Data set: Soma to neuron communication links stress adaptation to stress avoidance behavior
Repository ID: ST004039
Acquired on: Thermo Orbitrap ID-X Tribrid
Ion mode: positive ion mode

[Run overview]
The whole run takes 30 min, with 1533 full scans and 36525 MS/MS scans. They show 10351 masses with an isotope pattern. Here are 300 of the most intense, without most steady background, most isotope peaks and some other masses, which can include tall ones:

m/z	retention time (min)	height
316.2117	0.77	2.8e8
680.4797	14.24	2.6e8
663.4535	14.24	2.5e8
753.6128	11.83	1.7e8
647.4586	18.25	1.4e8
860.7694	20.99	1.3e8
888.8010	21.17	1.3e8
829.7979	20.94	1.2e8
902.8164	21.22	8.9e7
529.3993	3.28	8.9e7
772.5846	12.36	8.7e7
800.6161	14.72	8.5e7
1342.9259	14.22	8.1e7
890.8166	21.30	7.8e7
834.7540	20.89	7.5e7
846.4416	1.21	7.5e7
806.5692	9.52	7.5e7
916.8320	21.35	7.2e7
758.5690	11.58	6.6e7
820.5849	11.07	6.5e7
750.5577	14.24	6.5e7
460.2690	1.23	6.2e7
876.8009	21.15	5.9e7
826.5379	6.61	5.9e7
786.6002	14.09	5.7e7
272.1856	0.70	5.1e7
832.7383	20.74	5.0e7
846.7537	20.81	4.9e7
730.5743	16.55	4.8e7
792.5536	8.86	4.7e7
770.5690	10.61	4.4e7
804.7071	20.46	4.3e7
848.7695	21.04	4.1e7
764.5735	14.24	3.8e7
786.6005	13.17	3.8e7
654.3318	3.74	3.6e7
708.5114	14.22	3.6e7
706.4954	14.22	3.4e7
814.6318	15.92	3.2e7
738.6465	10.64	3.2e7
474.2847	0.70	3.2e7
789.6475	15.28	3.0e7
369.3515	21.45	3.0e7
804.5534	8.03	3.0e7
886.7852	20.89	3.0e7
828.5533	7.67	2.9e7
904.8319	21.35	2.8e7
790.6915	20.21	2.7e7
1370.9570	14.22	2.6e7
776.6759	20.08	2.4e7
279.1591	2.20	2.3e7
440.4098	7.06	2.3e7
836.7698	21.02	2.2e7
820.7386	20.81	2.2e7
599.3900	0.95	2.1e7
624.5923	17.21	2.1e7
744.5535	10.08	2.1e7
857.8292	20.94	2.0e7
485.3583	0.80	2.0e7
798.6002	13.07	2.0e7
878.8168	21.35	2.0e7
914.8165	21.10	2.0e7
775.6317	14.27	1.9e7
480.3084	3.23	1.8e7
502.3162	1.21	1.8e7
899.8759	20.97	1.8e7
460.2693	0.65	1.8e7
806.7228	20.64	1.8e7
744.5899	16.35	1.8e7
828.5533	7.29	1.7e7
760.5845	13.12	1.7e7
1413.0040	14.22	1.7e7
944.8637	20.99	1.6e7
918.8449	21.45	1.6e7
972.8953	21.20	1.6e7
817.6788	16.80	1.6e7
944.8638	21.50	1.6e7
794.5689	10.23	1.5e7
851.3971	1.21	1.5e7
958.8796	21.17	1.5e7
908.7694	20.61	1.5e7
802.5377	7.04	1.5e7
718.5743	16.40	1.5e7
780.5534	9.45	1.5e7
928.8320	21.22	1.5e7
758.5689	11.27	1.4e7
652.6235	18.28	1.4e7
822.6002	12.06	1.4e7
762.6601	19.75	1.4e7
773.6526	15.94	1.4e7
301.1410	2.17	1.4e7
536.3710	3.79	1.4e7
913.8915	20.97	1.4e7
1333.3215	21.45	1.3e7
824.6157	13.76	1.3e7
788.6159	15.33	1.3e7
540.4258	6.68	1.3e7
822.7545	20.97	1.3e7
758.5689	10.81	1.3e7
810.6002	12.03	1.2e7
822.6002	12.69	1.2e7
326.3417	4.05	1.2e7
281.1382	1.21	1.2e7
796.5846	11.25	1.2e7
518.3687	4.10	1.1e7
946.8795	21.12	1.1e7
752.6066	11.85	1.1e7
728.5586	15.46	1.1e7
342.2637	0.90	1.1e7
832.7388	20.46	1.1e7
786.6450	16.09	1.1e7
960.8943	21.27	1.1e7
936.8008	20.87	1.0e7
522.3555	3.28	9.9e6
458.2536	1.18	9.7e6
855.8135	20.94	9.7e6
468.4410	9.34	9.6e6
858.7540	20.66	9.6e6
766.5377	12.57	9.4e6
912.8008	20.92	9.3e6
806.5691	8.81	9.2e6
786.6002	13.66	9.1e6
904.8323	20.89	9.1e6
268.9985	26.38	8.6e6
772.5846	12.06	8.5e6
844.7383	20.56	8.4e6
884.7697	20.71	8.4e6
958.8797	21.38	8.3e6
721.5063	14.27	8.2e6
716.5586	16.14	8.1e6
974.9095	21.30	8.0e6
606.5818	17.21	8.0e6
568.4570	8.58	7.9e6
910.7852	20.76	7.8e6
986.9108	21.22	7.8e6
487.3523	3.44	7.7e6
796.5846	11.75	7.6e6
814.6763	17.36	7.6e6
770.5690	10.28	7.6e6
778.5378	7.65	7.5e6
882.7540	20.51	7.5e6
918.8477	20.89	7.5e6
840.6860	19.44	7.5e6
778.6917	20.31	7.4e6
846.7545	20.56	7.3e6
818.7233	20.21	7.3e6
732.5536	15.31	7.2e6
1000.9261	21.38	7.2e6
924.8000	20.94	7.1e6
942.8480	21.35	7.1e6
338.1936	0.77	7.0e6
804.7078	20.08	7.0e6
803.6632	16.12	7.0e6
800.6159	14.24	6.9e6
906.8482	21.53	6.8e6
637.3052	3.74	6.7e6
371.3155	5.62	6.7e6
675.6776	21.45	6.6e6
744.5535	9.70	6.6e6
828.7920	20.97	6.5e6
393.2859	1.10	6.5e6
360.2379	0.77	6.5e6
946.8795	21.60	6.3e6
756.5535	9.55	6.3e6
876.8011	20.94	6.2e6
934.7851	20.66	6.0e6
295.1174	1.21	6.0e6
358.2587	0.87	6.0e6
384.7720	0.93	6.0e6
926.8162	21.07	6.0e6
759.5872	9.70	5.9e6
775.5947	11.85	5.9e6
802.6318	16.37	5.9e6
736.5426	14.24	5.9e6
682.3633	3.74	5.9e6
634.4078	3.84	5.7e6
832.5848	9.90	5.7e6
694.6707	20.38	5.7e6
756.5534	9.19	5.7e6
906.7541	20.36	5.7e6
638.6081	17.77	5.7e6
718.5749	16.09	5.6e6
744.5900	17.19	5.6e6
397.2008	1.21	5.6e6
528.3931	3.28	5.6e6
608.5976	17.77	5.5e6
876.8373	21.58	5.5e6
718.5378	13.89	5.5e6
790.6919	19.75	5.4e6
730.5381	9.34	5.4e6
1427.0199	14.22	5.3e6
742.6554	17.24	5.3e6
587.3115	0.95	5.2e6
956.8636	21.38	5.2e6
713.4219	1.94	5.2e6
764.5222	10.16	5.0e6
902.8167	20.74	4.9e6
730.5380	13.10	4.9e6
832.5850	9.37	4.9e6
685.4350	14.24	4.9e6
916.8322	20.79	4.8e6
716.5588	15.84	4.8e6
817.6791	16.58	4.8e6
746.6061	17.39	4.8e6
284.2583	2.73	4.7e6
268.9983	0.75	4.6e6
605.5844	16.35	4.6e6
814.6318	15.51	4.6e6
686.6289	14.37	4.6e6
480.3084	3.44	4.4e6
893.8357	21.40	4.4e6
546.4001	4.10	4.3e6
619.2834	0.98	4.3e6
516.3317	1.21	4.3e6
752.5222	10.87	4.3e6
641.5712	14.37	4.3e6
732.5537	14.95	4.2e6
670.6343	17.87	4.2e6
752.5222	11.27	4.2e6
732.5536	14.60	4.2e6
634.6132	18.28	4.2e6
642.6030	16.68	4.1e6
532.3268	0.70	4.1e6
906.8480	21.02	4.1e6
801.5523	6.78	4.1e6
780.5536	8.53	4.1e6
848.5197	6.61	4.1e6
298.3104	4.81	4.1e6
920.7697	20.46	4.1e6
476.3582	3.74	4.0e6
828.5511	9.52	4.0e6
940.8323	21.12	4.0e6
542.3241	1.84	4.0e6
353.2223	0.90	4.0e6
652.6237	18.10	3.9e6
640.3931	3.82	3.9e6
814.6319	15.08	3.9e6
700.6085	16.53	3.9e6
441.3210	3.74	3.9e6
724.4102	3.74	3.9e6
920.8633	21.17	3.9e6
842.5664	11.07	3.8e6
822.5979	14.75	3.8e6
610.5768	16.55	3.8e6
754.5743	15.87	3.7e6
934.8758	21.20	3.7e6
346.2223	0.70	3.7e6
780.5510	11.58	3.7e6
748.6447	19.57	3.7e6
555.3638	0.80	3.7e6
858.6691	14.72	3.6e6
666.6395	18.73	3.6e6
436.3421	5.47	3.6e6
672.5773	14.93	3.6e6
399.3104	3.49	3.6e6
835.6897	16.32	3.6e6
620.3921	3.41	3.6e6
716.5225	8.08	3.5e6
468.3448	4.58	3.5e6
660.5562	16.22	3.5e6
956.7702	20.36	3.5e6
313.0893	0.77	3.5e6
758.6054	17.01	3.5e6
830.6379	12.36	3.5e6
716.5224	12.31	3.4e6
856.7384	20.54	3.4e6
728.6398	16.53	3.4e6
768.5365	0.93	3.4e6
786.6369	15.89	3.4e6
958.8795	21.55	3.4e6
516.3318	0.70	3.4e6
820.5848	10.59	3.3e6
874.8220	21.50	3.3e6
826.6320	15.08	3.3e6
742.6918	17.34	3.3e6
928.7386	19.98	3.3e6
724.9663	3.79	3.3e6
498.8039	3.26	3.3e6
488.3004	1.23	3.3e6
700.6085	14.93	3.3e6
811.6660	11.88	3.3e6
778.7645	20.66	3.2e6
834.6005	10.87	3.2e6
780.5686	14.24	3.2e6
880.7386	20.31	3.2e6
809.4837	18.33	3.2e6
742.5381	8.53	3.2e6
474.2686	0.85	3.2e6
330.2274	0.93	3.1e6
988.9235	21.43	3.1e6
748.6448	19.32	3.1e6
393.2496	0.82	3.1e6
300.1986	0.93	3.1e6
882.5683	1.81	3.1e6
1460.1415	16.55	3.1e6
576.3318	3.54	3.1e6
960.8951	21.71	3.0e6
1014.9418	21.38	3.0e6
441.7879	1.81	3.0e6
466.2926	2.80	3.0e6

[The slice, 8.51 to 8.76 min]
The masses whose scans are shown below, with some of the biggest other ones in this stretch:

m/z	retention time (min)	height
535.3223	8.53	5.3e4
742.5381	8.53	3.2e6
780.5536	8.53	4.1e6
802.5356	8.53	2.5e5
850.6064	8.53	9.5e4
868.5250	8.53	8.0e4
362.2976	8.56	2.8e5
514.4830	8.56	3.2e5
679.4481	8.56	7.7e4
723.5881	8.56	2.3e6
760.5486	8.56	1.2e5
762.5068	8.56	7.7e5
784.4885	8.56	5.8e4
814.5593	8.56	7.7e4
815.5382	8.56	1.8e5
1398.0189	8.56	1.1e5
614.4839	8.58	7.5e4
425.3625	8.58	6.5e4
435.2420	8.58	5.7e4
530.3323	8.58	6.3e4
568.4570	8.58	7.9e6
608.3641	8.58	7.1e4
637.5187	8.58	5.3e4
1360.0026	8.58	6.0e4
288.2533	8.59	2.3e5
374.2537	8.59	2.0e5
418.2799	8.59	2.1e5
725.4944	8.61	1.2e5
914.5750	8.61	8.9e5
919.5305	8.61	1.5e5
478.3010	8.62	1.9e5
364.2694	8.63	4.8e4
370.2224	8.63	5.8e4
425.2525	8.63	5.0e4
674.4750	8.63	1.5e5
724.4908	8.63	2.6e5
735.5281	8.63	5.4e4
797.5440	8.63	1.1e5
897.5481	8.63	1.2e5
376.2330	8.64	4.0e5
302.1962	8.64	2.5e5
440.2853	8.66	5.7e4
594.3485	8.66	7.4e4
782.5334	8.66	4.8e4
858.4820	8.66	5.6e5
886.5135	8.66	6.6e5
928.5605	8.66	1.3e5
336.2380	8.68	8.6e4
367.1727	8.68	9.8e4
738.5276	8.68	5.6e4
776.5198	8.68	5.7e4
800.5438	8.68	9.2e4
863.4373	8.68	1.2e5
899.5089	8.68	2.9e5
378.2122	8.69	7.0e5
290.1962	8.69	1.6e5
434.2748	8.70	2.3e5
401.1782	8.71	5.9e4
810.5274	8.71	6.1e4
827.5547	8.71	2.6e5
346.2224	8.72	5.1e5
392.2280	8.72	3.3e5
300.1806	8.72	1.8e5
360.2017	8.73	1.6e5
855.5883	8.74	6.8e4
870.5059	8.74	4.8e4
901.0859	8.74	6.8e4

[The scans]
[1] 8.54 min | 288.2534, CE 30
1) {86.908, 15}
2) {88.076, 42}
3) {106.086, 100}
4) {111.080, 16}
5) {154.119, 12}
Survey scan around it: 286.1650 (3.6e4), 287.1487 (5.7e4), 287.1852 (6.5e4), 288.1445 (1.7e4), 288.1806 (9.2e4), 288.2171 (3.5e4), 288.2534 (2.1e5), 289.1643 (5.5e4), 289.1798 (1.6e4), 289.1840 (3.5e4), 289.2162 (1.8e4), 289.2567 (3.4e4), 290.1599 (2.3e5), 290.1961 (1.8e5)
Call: Tentatively Lauryl diethanolamide, CCCCCCCCCCCC(=O)N(CCO)CCO or a related isomer (C16H33NO3, [M+H]+). (p = 0.54).
Annotated peaks: 88.076 C4H10NO+; 106.086 C4H12NO2+; 111.080 C7H11O+
Ranked candidates for C16H33NO3 [M+H]+: Lauryl diethanolamide, CCCCCCCCCCCC(=O)N(CCO)CCO (32%); other (68%)

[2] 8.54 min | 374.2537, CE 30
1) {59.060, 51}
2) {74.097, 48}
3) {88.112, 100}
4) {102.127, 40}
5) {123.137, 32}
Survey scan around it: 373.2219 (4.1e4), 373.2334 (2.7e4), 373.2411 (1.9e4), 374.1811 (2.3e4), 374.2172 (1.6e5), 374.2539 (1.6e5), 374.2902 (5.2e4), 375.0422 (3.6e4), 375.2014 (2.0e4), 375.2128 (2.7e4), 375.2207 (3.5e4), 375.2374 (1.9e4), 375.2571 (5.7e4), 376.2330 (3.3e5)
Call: Ion formula probably C19H36NO6+. A better scan would help confirm this. (p = 0.75) The spectrum may be mixed.
Annotated peaks: 74.097 C4H12N+; 88.112 C5H14N+; 102.127 C6H16N+

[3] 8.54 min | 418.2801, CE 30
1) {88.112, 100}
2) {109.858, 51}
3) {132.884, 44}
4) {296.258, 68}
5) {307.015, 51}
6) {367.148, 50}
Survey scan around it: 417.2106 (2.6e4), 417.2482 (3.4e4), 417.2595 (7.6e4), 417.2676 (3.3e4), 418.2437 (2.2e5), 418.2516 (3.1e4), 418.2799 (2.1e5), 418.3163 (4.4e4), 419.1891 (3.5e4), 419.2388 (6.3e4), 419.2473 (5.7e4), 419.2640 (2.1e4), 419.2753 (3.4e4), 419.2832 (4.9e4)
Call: Ion formula probably C21H40NO7+. A better scan would help confirm this. Some main peaks are unassigned, so the spectrum may be mixed. The spectrum may be mixed.

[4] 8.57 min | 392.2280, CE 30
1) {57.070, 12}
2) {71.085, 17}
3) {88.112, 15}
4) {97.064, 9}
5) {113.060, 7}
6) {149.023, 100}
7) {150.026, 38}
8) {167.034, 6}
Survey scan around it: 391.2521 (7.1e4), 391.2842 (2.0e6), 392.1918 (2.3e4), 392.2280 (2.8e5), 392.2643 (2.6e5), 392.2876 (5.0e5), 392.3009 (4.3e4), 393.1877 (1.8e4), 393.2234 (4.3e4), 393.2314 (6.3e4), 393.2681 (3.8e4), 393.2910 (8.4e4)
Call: Ion formula probably C18H34NO8+. This ion alone may not settle the call. (p = 0.70) The spectrum may be mixed.
Annotated peaks: 57.070 C4H9+; 71.085 C5H11+; 88.112 C5H14N+; 97.064 C6H9O+; 113.060 C6H9O2+; 149.023 C8H5O3+; 167.034 C8H7O4+

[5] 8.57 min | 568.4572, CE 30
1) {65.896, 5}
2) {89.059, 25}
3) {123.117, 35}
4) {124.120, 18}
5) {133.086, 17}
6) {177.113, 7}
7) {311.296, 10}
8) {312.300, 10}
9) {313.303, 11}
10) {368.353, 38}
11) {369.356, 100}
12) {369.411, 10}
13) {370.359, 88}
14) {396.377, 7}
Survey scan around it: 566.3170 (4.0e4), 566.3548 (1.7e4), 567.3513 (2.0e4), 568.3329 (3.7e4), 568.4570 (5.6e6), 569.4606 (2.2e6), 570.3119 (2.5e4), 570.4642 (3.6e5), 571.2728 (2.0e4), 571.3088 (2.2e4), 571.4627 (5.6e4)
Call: Ion formula probably C33H62NO6+. (p = 0.53).
Annotated peaks: 123.117 C9H15+; 368.353 C23H46NO2+; 370.359 C27H46+•

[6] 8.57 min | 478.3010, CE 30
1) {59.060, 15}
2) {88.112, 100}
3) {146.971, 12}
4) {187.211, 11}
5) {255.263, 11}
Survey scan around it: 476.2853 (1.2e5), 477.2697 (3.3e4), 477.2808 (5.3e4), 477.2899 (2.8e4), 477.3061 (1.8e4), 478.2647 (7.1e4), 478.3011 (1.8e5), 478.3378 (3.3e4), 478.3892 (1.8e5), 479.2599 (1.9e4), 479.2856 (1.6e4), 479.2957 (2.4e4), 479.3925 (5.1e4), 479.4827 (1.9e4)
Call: By mass alone: 88.112 C5H14N+, 59.060 C2H7N2+. Formula: undetermined. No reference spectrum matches. The spectrum may be mixed.

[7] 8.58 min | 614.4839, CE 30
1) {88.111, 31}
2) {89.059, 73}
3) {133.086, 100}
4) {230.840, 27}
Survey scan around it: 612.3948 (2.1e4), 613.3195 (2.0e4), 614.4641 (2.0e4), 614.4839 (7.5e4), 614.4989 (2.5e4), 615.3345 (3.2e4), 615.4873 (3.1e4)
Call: Ion formula probably C31H68NO10+. (p = 0.72).
Annotated peaks: 89.059 C4H9O2+; 133.086 C6H13O3+

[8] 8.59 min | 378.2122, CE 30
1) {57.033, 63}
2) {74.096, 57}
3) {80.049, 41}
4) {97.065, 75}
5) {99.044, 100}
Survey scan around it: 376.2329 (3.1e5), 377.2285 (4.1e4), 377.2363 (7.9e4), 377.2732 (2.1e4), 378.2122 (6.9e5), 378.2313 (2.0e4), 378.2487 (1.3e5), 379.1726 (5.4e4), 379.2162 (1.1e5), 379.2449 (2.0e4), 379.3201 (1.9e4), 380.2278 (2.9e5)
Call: Ion formula probably C17H32NO8+. A better scan would help confirm this. (p = 0.88).
Annotated peaks: 57.033 C3H5O+; 74.096 C4H12N+; 80.049 C5H6N+; 97.065 C6H9O+; 99.044 C5H7O2+

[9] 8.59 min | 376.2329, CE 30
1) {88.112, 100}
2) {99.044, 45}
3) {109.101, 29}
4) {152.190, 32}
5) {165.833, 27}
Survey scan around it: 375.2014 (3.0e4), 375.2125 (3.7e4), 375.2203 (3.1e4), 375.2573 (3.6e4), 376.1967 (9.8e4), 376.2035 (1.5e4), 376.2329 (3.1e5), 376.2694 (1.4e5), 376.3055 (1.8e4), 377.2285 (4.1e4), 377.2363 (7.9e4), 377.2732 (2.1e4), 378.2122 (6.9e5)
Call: Ion formula probably C18H34NO7+. A better scan would help confirm this. (p = 0.83).
Annotated peaks: 88.112 C5H14N+; 99.044 C5H7O2+; 109.101 C8H13+

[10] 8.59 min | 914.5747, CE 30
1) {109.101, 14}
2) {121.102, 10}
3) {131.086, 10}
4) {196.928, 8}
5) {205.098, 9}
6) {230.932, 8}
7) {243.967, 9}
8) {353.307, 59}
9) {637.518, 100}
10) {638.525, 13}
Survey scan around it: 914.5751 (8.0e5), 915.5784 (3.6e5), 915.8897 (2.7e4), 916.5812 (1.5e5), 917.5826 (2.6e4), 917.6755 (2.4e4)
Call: The ion is C48H85NO13P+. (p = 0.99).
Annotated peaks: 109.101 C8H13+; 121.102 C9H13+; 131.086 C10H11+; 205.098 C9H18O3P+; 353.307 C25H39N+•; 637.518 C42H69O4+; 638.525 C38H73NO4P+

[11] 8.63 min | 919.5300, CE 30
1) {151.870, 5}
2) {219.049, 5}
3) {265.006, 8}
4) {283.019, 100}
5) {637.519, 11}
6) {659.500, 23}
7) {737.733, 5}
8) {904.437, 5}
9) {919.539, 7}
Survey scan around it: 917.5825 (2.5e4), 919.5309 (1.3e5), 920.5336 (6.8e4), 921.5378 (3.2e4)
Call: A weak lead: PI 39:6, C48H81O13P, [M+Na]+. (p = 0.62).
Annotated peaks: 283.019 C6H13NaO9P+; 637.519 C42H69O4+; 919.539 C48H81NaO13P+ (precursor)

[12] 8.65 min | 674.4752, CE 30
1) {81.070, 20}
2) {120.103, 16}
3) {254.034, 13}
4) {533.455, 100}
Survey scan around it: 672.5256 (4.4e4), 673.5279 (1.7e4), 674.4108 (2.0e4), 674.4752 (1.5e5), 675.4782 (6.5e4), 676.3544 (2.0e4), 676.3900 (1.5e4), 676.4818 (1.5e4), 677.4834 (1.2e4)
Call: The ion is C36H69NO8P+. (p = 0.92).
Annotated peaks: 81.070 C6H9+; 254.034 C11H11O5P+•; 533.455 C34H61O4+

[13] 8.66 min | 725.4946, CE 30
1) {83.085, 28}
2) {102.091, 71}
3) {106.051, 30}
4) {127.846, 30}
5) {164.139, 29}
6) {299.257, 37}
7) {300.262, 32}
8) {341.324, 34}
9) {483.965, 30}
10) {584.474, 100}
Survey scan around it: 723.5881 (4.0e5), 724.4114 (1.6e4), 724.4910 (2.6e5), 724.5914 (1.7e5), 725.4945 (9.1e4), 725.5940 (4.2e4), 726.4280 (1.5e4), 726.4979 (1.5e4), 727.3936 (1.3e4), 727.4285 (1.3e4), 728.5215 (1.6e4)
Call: The ion is C40H71NO8P+. The selected precursor is its M+1 isotope peak.

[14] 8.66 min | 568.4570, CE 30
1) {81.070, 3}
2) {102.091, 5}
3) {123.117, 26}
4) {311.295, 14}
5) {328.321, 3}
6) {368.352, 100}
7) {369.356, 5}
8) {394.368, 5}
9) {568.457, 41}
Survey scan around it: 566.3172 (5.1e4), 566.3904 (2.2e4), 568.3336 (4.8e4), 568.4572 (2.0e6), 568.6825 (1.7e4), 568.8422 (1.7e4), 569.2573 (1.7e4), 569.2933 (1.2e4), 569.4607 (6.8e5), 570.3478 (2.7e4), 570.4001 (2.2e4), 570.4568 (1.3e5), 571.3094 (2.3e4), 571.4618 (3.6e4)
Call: Ion formula probably C33H62NO6+. (p = 0.85).
Annotated peaks: 102.091 C5H12NO+; 123.117 C9H15+; 311.295 C20H39O2+; 368.352 C23H46NO2+; 394.368 C25H48NO2+; 568.457 C33H62NO6+ (precursor)

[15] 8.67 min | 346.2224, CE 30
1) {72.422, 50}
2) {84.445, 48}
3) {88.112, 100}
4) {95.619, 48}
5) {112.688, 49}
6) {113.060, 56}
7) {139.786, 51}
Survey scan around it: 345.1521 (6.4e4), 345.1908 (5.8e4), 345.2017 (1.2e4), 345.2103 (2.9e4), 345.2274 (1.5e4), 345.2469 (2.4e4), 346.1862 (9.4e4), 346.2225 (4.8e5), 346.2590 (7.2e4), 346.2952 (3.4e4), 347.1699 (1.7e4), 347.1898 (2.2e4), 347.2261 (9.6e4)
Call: Ion formula probably C17H32NO6+. A better scan would help confirm this. Some main peaks are unassigned, so the spectrum may be mixed.

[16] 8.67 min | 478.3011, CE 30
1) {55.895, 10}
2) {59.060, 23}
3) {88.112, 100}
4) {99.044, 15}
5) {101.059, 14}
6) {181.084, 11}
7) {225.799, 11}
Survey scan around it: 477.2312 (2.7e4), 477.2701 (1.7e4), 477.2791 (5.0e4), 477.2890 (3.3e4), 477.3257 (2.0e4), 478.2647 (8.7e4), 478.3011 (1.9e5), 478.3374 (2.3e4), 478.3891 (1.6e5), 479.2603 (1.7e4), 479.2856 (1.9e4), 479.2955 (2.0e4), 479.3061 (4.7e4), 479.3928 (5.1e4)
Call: By mass alone: 99.044 C5H7O2+, 88.112 C5H14N+, 59.060 C2H7N2+. Formula: undetermined. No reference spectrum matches. The spectrum may be mixed.

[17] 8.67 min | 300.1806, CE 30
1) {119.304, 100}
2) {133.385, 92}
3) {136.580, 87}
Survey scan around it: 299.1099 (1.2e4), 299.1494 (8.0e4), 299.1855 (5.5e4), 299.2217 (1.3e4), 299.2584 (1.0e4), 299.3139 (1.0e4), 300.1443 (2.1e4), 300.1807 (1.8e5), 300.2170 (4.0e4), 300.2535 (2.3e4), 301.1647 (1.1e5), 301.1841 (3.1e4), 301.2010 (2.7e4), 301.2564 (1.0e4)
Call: The ion is C15H26NO5+. A better scan would help confirm this. Some main peaks are unassigned, so the spectrum may be mixed.

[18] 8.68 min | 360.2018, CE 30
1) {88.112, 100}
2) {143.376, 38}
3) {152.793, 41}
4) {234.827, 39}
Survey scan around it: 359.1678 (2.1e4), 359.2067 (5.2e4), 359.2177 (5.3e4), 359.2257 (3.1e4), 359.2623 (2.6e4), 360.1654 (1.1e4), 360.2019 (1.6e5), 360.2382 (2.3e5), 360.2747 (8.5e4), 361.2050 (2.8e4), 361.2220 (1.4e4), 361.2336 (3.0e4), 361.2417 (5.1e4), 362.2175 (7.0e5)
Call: Ion formula probably C17H30NO7+. This ion alone may not settle the call. Some main peaks are unassigned, so the spectrum may be mixed. The spectrum may be mixed.

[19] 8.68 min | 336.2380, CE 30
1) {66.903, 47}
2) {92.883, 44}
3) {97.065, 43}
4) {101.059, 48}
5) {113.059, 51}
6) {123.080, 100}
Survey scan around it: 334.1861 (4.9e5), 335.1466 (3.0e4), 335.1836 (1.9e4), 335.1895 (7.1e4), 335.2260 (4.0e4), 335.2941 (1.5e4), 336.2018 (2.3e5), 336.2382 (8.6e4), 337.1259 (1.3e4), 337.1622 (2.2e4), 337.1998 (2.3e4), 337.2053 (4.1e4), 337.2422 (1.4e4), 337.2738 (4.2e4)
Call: Ion formula probably C16H34NO6+. (p = 0.62) The spectrum may be mixed.
Annotated peaks: 97.065 C6H9O+; 101.059 C5H9O2+; 113.059 C6H9O2+; 123.080 C8H11O+

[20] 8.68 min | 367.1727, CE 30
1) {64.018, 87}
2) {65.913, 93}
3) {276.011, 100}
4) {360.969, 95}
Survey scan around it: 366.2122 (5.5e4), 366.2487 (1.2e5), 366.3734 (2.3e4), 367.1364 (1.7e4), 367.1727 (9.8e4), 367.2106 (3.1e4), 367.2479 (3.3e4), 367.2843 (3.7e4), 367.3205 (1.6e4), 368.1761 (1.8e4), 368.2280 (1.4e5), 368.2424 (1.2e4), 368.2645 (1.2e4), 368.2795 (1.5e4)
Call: The ion is C17H28NaO7+. This ion alone may not settle the call. Some main peaks are unassigned, so the spectrum may be mixed. The spectrum may be mixed.

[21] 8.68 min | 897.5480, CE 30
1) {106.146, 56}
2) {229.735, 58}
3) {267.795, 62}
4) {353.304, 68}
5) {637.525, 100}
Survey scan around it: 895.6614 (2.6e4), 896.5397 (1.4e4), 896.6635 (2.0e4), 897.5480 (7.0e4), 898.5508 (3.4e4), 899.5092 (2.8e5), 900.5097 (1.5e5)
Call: Comes out with scan 11, and the two masses fit one molecule, C48H81O13P, as [M+Na]+ there and [M+H]+ here. So this ion is probably C48H82O13P+.

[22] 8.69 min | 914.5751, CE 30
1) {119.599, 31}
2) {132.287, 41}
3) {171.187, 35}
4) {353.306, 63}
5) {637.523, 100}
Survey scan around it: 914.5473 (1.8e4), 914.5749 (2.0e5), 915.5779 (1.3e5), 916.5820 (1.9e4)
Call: Appears at about the same time as scan 11, and together they fit one molecule, C48H81O13P, as [M+Na]+ there and [M+NH4]+ here. Likely the lipid PI 39:6 (C48H81O13P, [M+NH4]+).

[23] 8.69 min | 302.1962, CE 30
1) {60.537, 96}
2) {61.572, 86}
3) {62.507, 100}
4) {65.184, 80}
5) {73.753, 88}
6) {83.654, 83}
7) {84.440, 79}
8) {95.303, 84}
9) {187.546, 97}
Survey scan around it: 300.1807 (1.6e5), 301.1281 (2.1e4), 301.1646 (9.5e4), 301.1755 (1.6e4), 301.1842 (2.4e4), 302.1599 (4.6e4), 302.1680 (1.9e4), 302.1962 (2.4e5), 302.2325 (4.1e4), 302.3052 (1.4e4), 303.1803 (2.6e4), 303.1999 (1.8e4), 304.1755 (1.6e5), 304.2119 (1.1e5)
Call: Ion formula probably C15H28NO5+. A better scan would help confirm this. Some main peaks are unassigned, so the spectrum may be mixed.

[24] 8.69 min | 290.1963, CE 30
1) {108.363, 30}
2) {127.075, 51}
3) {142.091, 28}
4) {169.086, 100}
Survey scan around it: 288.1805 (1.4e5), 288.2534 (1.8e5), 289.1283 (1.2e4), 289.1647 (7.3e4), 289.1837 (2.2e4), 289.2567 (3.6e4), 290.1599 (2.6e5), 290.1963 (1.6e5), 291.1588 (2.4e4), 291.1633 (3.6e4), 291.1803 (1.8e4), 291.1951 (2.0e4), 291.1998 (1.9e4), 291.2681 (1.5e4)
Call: Ion formula probably C14H28NO5+. A better scan would help confirm this. Some main peaks are unassigned, so the spectrum may be mixed. The spectrum may be mixed.

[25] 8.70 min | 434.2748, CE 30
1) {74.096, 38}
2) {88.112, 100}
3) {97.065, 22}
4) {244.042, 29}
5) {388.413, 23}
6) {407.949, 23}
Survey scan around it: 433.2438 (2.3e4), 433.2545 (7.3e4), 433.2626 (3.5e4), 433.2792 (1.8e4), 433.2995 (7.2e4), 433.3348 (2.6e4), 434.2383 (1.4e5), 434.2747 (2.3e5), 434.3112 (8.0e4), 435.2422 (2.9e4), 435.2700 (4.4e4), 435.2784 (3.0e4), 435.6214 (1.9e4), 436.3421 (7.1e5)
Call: By mass alone: 97.065 C6H9O+, 88.112 C5H14N+, 74.096 C4H12N+. Tentative formulas, best first: C21H40NO8+ 0.45. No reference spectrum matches. The spectrum may be mixed.

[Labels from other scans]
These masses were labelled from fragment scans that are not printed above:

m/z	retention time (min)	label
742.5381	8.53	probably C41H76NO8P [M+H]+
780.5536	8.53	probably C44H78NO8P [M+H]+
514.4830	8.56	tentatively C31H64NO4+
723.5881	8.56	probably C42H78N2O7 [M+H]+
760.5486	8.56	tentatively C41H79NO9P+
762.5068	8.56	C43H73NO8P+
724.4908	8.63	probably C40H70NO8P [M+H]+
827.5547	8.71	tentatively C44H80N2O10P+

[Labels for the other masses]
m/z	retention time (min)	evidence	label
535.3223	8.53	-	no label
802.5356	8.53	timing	probably [M+Na]+ of the molecule that gives 780.5536 (C44H78NO8P)
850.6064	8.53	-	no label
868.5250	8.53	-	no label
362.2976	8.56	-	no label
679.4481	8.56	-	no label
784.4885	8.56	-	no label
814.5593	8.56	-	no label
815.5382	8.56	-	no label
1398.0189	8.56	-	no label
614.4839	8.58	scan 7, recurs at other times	tentatively C31H68NO10+ (perhaps background, or a peak's tail)
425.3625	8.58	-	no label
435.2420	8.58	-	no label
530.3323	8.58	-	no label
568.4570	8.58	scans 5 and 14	tentatively C33H62NO6+
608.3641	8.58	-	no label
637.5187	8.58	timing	probably an in-source fragment of the molecule that gives 914.5750 (likely PI 39:6)
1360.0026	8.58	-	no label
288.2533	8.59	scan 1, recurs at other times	tentatively Lauryl diethanolamide or an isomer, C16H33NO3 [M+H]+, usually a lab contaminant (perhaps background, or a peak's tail)
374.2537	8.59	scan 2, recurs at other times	tentatively C19H36NO6+ (the spectrum may be mixed) (perhaps background, or a peak's tail)
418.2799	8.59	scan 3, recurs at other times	tentatively C21H40NO7+ (the spectrum may be mixed) (perhaps background, or a peak's tail)
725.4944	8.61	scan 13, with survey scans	probably an isotope peak of 724.4908
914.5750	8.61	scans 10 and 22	likely PI 39:6, C48H81O13P [M+NH4]+
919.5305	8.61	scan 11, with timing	probably [M+Na]+ of the molecule that gives 914.5750 (likely PI 39:6)
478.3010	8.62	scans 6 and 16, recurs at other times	no label (perhaps background, or a peak's tail)
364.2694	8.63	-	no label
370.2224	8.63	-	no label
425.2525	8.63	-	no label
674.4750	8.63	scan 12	C36H69NO8P+
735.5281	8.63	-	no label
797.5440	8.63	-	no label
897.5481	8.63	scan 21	tentatively C48H82O13P+ (the spectrum may be mixed)
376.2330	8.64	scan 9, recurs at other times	tentatively C18H34NO7+ (perhaps background, or a peak's tail)
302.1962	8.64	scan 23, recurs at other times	tentatively C15H28NO5+ (the spectrum may be mixed) (perhaps background, or a peak's tail)
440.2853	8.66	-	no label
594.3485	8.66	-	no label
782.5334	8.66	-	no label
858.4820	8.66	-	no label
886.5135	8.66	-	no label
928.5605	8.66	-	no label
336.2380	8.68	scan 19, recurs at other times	tentatively C16H34NO6+ (the spectrum may be mixed) (perhaps background, or a peak's tail)
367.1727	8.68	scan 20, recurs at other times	probably C17H28NaO7+ (the spectrum may be mixed) (perhaps background, or a peak's tail)
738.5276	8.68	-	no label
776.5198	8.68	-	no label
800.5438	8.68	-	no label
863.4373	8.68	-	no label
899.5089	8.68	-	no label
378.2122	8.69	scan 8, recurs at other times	tentatively C17H32NO8+ (perhaps background, or a peak's tail)
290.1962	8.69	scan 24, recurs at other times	tentatively C14H28NO5+ (the spectrum may be mixed) (perhaps background, or a peak's tail)
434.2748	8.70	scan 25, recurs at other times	no label (perhaps background, or a peak's tail)
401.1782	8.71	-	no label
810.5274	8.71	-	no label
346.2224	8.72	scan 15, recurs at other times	tentatively C17H32NO6+ (the spectrum may be mixed) (perhaps background, or a peak's tail)
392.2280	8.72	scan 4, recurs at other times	tentatively C18H34NO8+ (the spectrum may be mixed) (perhaps background, or a peak's tail)
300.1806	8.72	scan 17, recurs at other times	probably C15H26NO5+ (the spectrum may be mixed) (perhaps background, or a peak's tail)
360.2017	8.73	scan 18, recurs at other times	tentatively C17H30NO7+ (the spectrum may be mixed) (perhaps background, or a peak's tail)
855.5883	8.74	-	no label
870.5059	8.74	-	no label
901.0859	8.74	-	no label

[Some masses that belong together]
- At 8.53 min, 2 masses probably come from one molecule, C44H78NO8P: 780.5536 [M+H]+ and 802.5356 [M+Na]+.
- At 8.61 min, 3 masses probably come from one molecule, likely PI 39:6 (C48H81O13P): 914.5750 [M+NH4]+, 919.5305 [M+Na]+ and 637.5187 fragment.